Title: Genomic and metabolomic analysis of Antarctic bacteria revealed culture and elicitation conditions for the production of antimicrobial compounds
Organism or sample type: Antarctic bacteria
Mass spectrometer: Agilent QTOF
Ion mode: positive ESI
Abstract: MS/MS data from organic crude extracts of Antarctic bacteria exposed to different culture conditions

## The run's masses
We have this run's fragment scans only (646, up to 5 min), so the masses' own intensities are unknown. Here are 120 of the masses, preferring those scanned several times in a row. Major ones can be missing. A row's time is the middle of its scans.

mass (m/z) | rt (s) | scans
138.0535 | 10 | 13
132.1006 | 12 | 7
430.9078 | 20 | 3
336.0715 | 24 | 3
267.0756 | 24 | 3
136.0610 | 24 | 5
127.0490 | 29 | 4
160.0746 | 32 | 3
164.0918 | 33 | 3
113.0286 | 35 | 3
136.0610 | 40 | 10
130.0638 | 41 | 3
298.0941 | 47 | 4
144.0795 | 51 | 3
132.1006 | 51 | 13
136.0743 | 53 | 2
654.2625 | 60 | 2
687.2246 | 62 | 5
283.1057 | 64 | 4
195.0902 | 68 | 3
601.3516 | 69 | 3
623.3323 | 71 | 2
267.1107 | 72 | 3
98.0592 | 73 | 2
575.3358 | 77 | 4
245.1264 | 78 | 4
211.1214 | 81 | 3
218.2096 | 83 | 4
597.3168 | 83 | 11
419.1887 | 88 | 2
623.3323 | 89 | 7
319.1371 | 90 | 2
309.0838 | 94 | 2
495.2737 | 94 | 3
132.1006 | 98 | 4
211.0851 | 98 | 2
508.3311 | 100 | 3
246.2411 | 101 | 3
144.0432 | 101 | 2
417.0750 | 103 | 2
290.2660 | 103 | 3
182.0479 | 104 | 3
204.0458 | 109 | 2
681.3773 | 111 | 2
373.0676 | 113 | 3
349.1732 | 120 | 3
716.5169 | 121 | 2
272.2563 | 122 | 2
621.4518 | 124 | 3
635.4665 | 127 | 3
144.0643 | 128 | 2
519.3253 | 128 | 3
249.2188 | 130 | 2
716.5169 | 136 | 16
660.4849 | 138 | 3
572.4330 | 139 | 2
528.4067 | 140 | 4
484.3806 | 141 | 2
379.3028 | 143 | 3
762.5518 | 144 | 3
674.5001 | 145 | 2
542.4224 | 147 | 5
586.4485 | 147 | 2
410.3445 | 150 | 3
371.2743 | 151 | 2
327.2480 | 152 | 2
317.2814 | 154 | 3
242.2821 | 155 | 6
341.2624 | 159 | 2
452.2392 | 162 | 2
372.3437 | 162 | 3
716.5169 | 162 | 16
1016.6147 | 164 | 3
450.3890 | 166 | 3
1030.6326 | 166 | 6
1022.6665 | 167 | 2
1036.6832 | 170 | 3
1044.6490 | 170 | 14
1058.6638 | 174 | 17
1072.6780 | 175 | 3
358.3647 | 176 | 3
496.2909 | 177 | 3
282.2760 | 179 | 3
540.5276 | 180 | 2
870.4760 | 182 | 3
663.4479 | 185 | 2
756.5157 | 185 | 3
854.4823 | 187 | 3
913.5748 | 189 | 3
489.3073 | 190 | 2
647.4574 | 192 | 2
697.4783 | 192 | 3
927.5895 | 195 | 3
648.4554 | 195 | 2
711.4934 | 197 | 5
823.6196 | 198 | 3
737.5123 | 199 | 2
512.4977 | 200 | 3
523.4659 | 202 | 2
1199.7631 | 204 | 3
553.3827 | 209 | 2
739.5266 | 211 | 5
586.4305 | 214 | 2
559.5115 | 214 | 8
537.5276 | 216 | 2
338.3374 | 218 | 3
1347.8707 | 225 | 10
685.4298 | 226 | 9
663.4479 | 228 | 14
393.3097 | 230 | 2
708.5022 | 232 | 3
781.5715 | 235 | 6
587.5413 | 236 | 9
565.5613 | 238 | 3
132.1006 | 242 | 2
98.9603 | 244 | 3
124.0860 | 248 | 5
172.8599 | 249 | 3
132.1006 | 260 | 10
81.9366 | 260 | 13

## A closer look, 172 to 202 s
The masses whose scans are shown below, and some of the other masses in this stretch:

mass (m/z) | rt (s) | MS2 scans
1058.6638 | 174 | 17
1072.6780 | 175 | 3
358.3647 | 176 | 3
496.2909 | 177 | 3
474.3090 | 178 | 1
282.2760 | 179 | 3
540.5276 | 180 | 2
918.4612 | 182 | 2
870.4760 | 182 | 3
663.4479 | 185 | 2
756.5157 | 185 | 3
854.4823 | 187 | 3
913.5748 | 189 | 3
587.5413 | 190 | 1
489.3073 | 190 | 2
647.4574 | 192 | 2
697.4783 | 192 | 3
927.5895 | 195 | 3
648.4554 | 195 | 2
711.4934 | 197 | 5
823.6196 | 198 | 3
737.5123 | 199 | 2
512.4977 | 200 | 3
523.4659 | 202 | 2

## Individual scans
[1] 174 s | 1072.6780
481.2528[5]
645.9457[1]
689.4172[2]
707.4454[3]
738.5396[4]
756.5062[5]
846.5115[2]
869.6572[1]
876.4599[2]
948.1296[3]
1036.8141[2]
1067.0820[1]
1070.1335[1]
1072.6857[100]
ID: [M+Na]+ of C54H95N7O13; probably Surfactin D, CC(C)CCCCCCCCCCC1CC(=O)NC(CCC(=O)O)C(=O)NC(CC(C)C)C(=O)NC(CC(C)C)C(=O)NC(C(C)C)C(=O)NC(CC(=O)O)C(=O)NC(CC(C)C)C(=O)NC(CC(C)C)C(=O)O1 or a near isomer. A better scan would help confirm this. (p = 0.75).
Peak assignments: 1072.6857: precursor; 876.4599: C40H67N7NaO13+ loss of C14H28
Ranked candidates for C54H95N7O13 [M+Na]+: Surfactin D, CC(C)CCCCCCCCCCC1CC(=O)NC(CCC(=O)O)C(=O)NC(CC(C)C)C(=O)NC(CC(C)C)C(=O)NC(C(C)C)C(=O)NC(CC(=O)O)C(=O)NC(CC(C)C)C(=O)NC(CC(C)C)C(=O)O1 (29%); CCCC1NC(=O)C(CCC(=O)O)NC(=O)CC(CCCCCCCCCCCC(C)C)OC(=O)C(C(C)C)NC(=O)C(CC(C)C)NC(=O)C(CC(=O)O)NC(=O)C(CC(C)C)NC(=O)C(CC(C)C)NC1=O (4%); CCCCCCCCCCCCCC1CC(=O)NC(CCC(=O)O)C(=O)NC(CC(C)C)C(=O)NC(CC(C)C)C(=O)NC(CC(C)C)C(=O)NC(CC(=O)O)C(=O)NC(CC(C)C)C(=O)NC(C(C)C)C(=O)O1 (4%); not listed (63%)

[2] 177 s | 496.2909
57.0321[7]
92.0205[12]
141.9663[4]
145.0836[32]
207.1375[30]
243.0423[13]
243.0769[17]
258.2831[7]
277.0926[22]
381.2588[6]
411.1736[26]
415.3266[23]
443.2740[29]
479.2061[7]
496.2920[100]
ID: Ion formula probably C28H44NNaO3P+. This ion alone may not settle the call.

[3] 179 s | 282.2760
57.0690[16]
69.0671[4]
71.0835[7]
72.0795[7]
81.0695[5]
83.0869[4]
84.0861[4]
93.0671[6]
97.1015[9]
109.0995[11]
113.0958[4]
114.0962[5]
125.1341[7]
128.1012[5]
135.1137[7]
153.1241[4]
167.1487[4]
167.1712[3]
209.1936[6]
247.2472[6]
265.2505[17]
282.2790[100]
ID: Ion formula probably C18H36NO+.

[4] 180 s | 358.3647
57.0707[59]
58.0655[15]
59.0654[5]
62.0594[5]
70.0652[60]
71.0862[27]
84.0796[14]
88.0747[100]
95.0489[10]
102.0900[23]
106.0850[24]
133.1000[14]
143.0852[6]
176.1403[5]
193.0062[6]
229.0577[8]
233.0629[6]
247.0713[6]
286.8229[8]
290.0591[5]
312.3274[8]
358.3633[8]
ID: Ion formula C22H48NO2+; adduct and structure open. (p = 1.00).
Peak assignments: 358.3633: precursor; 312.3274: C20H42NO+ loss of C2H6O; 71.0862: C5H11+; 57.0707: C4H9+

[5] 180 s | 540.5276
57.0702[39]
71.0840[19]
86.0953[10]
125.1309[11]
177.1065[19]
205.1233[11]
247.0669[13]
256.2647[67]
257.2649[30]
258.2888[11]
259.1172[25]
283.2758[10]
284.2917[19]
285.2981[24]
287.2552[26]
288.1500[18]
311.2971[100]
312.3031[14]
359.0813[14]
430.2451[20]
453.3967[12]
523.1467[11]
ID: Ion formula probably C34H70NO3+. A better scan would help confirm this.

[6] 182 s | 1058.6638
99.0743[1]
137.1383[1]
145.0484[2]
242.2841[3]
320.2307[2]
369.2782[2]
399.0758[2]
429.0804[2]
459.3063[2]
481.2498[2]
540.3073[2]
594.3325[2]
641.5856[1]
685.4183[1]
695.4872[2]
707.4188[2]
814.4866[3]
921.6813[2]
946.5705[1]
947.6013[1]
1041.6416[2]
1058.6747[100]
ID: Ion formula probably C53H93N7NaO13+. (p = 0.82). Class: Peptidomimetics. A better scan would help confirm this.
Peak assignments: 1058.6747: precursor; 1041.6416: C53H90N6NaO13+ loss of NH3; 242.2841: C16H36N+
Ranked candidates for C53H93N7O13 [M+Na]+: Surfactin C, CC(C)CCCCCCCCCC1CC(O)=NC(CCC(=O)O)C(O)=NC(CC(C)C)C(O)=NC(CC(C)C)C(O)=NC(C(C)C)C(O)=NC(CC(=O)O)C(O)=NC(CC(C)C)C(O)=NC(CC(C)C)C(=O)O1 (27%); not listed (73%)

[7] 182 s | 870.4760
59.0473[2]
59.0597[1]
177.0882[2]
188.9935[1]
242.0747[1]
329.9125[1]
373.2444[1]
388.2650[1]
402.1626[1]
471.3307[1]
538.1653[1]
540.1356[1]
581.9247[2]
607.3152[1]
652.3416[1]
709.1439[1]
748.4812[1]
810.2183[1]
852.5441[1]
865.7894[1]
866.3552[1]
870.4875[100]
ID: Fragments with one fitting formula: 59.0597 C2H7N2+.

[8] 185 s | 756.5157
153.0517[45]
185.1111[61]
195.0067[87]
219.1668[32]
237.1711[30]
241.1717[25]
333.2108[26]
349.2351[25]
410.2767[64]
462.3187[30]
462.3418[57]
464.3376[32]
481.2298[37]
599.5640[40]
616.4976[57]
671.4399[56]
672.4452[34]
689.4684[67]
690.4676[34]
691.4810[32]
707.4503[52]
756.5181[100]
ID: Likely the lipid PE 36:4;O (C41H74NO9P, [M+H]+). (p = 0.74).
Peak assignments: 756.5181: precursor; 690.4676: C36H69NO9P+ loss of C5H6; 689.4684: C37H70O9P+ loss of C4H5N; 671.4399: C40H64O6P+; 464.3376: C27H46NO5+; 462.3187: C27H44NO5+; 349.2351: C21H33O4+

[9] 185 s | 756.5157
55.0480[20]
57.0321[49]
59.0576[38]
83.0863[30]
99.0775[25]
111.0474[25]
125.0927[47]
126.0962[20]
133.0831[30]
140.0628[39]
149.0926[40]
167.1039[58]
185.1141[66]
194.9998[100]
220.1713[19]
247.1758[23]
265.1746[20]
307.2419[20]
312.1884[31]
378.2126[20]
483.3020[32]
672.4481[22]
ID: Ion formula probably C41H75NO9P+. A better scan would help confirm this. (p = 0.72).
Peak assignments: 483.3020: C23H48O8P+; 307.2419: C23H31+; 83.0863: C6H11+; 57.0321: C3H5O+

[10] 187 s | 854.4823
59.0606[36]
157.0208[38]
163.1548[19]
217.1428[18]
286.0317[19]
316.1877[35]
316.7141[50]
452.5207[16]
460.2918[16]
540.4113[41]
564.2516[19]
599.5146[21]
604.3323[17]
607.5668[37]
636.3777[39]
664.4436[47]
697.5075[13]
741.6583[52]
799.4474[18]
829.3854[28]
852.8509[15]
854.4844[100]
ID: Fragments with one fitting formula: 163.1548 C6H19N4O+, 59.0606 C2H7N2+.

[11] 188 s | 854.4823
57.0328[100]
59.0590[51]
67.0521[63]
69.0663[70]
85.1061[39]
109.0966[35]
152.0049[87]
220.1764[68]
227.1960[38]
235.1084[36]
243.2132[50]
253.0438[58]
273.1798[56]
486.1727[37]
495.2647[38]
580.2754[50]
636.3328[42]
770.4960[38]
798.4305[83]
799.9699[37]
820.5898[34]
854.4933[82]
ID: Fragments with one fitting formula: 59.0590 C2H7N2+, 57.0328 C3H5O+.

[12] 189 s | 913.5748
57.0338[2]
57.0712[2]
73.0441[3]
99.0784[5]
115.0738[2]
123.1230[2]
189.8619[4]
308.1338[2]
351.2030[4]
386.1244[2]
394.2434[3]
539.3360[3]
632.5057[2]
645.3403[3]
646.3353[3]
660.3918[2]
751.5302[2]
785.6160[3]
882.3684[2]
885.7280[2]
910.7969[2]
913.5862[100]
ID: Fragments with one fitting formula: 57.0712 C4H9+, 57.0338 C3H5O+.

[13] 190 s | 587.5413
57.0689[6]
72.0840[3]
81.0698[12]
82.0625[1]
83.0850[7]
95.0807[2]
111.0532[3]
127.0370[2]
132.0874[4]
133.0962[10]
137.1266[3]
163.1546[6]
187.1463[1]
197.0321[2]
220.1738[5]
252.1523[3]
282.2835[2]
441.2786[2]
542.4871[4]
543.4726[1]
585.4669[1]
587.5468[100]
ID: Tentatively N-[2-(hexadecanoylamino)ethyl]octadecanamide, CCCCCCCCCCCCCCCCCC(=O)NCCNC(=O)CCCCCCCCCCCCCCC or a related isomer (C36H72N2O2, [M+Na]+). This ion alone may not settle the call. (p = 0.67).
Peak assignments: 587.5468: precursor; 542.4871: C34H65NNaO2+ loss of C2H7N; 133.0962: C5H13N2O2+; 111.0532: C3H8N2NaO+; 83.0850: C6H11+; 82.0625: C3H9NNa+; 81.0698: C6H9+; 57.0689: C4H9+

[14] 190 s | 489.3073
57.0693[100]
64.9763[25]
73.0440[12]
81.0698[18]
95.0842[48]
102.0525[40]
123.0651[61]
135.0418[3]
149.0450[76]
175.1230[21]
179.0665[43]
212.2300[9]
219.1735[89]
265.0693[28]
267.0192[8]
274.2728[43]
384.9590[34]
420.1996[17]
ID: Fragments with one fitting formula: 81.0698 C6H9+, 57.0693 C4H9+.

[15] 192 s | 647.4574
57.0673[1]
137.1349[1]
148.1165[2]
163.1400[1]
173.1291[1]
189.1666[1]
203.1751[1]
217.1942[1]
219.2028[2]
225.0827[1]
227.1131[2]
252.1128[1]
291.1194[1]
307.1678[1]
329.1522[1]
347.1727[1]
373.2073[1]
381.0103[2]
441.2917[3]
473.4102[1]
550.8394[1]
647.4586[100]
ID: Ion formula C42H64O3P+; adduct and structure open. A better scan would help confirm this.

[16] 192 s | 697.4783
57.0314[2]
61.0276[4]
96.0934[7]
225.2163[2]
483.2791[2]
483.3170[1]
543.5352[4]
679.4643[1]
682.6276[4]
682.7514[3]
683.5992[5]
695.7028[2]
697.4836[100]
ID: Neutral losses: H2O to 679.4643. Fragments with one fitting formula: 61.0276 C2H5O2+.

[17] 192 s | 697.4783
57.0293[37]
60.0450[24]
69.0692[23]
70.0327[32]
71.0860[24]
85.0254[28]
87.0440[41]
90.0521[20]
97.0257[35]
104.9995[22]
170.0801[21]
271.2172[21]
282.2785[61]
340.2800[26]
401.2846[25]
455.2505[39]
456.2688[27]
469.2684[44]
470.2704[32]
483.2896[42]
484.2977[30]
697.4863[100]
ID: Fragments with one fitting formula: 87.0440 C4H7O2+, 71.0860 C5H11+, 69.0692 C5H9+, 60.0450 C2H6NO+.

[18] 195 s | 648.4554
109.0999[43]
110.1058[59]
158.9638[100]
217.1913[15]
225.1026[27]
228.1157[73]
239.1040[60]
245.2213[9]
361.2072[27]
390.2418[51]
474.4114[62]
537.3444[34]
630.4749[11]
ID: Ion formula probably C34H67NO8P+. A better scan would help confirm this. (p = 0.72).
Peak assignments: 474.4114: C27H56NO5+ loss of C7H11O3P; 390.2418: C19H37NO5P+; 109.0999: C8H13+
Ranked candidates for C34H66NO8P [M+H]+: CCCCCCCCC=CCCCCCCCCCCCC(=O)NCCOP(=O)(O)OCC(O)COC(=O)CCCCCC (29%); not listed (71%)

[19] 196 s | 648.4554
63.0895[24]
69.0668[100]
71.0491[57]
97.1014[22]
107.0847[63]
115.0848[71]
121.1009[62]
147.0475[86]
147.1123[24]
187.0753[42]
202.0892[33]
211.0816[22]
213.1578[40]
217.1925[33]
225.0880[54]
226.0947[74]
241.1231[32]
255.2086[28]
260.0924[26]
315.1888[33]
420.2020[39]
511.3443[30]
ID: Ion formula probably C34H67NO8P+. A better scan would help confirm this. (p = 0.72).
Peak assignments: 260.0924: C14H14NO4+; 255.2086: C19H27+; 241.1231: C16H17O2+; 217.1925: C16H25+; 187.0753: C12H11O2+; 121.1009: C9H13+; 107.0847: C8H11+; 97.1014: C7H13+; 71.0491: C4H7O+
Ranked candidates for C34H66NO8P [M+H]+: CCCCCCCCC=CCCCCCCCCCCCC(=O)NCCOP(=O)(O)OCC(O)COC(=O)CCCCCC (29%); not listed (71%)

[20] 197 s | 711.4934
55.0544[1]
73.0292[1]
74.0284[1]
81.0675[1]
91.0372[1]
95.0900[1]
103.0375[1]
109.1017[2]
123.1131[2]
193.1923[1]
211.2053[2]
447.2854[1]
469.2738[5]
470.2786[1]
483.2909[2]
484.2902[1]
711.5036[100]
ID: Ion formula probably C42H67N2O7+. This ion alone may not settle the call.

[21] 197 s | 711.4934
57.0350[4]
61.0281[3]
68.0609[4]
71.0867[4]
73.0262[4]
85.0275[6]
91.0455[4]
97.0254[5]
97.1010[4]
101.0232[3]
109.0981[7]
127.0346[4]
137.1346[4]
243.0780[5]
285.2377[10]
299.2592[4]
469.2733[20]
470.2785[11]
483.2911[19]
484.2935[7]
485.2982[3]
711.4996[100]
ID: Ion formula probably C42H67N2O7+. This ion alone may not settle the call.

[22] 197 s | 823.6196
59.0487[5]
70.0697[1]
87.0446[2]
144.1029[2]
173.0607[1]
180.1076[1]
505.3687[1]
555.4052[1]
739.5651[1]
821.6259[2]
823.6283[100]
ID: Fragments with one fitting formula: 144.1029 C7H14NO2+, 87.0446 C4H7O2+, 59.0487 C3H7O+.

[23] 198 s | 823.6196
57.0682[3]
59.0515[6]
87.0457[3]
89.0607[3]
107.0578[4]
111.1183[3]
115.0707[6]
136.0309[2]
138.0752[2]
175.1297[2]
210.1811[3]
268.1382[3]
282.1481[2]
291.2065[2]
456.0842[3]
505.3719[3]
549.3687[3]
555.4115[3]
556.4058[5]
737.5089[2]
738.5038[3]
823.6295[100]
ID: Fragments with one fitting formula: 89.0607 C4H9O2+, 57.0682 C4H9+. Often a marker: 89.0607 (polyethylene glycol unit); isomers are possible.

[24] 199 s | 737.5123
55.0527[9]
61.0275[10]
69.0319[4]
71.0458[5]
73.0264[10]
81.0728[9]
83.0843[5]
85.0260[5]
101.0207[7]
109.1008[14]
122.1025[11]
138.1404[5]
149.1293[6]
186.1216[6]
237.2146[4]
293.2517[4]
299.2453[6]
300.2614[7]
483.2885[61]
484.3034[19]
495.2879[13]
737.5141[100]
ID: Fragments with one fitting formula: 83.0843 C6H11+, 61.0275 C2H5O2+, 55.0527 C4H7+.

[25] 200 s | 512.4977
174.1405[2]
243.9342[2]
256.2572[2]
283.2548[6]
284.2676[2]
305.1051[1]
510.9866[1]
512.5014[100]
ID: Ion formula probably C32H66NO3+. A better scan would help confirm this.

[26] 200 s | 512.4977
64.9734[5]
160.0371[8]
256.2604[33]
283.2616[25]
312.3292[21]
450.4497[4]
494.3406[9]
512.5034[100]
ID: Ion formula probably C32H66NO3+. A better scan would help confirm this. (p = 0.83).
Peak assignments: 512.5034: precursor; 283.2616: C18H35O2+; 256.2604: C16H34NO+

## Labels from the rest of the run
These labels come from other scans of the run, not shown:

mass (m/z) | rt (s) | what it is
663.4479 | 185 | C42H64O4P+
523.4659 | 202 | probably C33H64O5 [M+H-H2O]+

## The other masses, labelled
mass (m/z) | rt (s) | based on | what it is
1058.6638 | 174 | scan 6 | tentatively C53H93N7NaO13+
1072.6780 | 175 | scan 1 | likely Surfactin D or an isomer, C54H95N7O13 [M+Na]+
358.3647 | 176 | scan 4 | C22H48NO2+
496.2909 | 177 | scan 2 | tentatively C28H44NNaO3P+
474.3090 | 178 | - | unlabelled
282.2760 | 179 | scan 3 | tentatively C18H36NO+
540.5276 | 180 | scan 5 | tentatively C34H70NO3+
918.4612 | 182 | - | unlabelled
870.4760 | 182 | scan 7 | unlabelled
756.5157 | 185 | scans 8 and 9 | likely PE 36:4;O, C41H74NO9P [M+H]+
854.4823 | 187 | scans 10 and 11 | unlabelled
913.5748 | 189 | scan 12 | unlabelled
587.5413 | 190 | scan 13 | tentatively N-[2-(hexadecanoylamino)ethyl]octadecanamide or an isomer, C36H72N2O2 [M+Na]+, usually a lab contaminant
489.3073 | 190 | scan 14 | unlabelled
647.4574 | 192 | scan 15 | probably C42H64O3P+
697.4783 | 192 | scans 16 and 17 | unlabelled
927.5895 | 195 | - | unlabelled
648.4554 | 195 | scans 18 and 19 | tentatively C34H67NO8P+
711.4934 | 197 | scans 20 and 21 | tentatively C42H67N2O7+
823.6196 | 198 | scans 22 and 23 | unlabelled
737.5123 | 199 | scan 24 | unlabelled
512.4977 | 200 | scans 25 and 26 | tentatively C32H66NO3+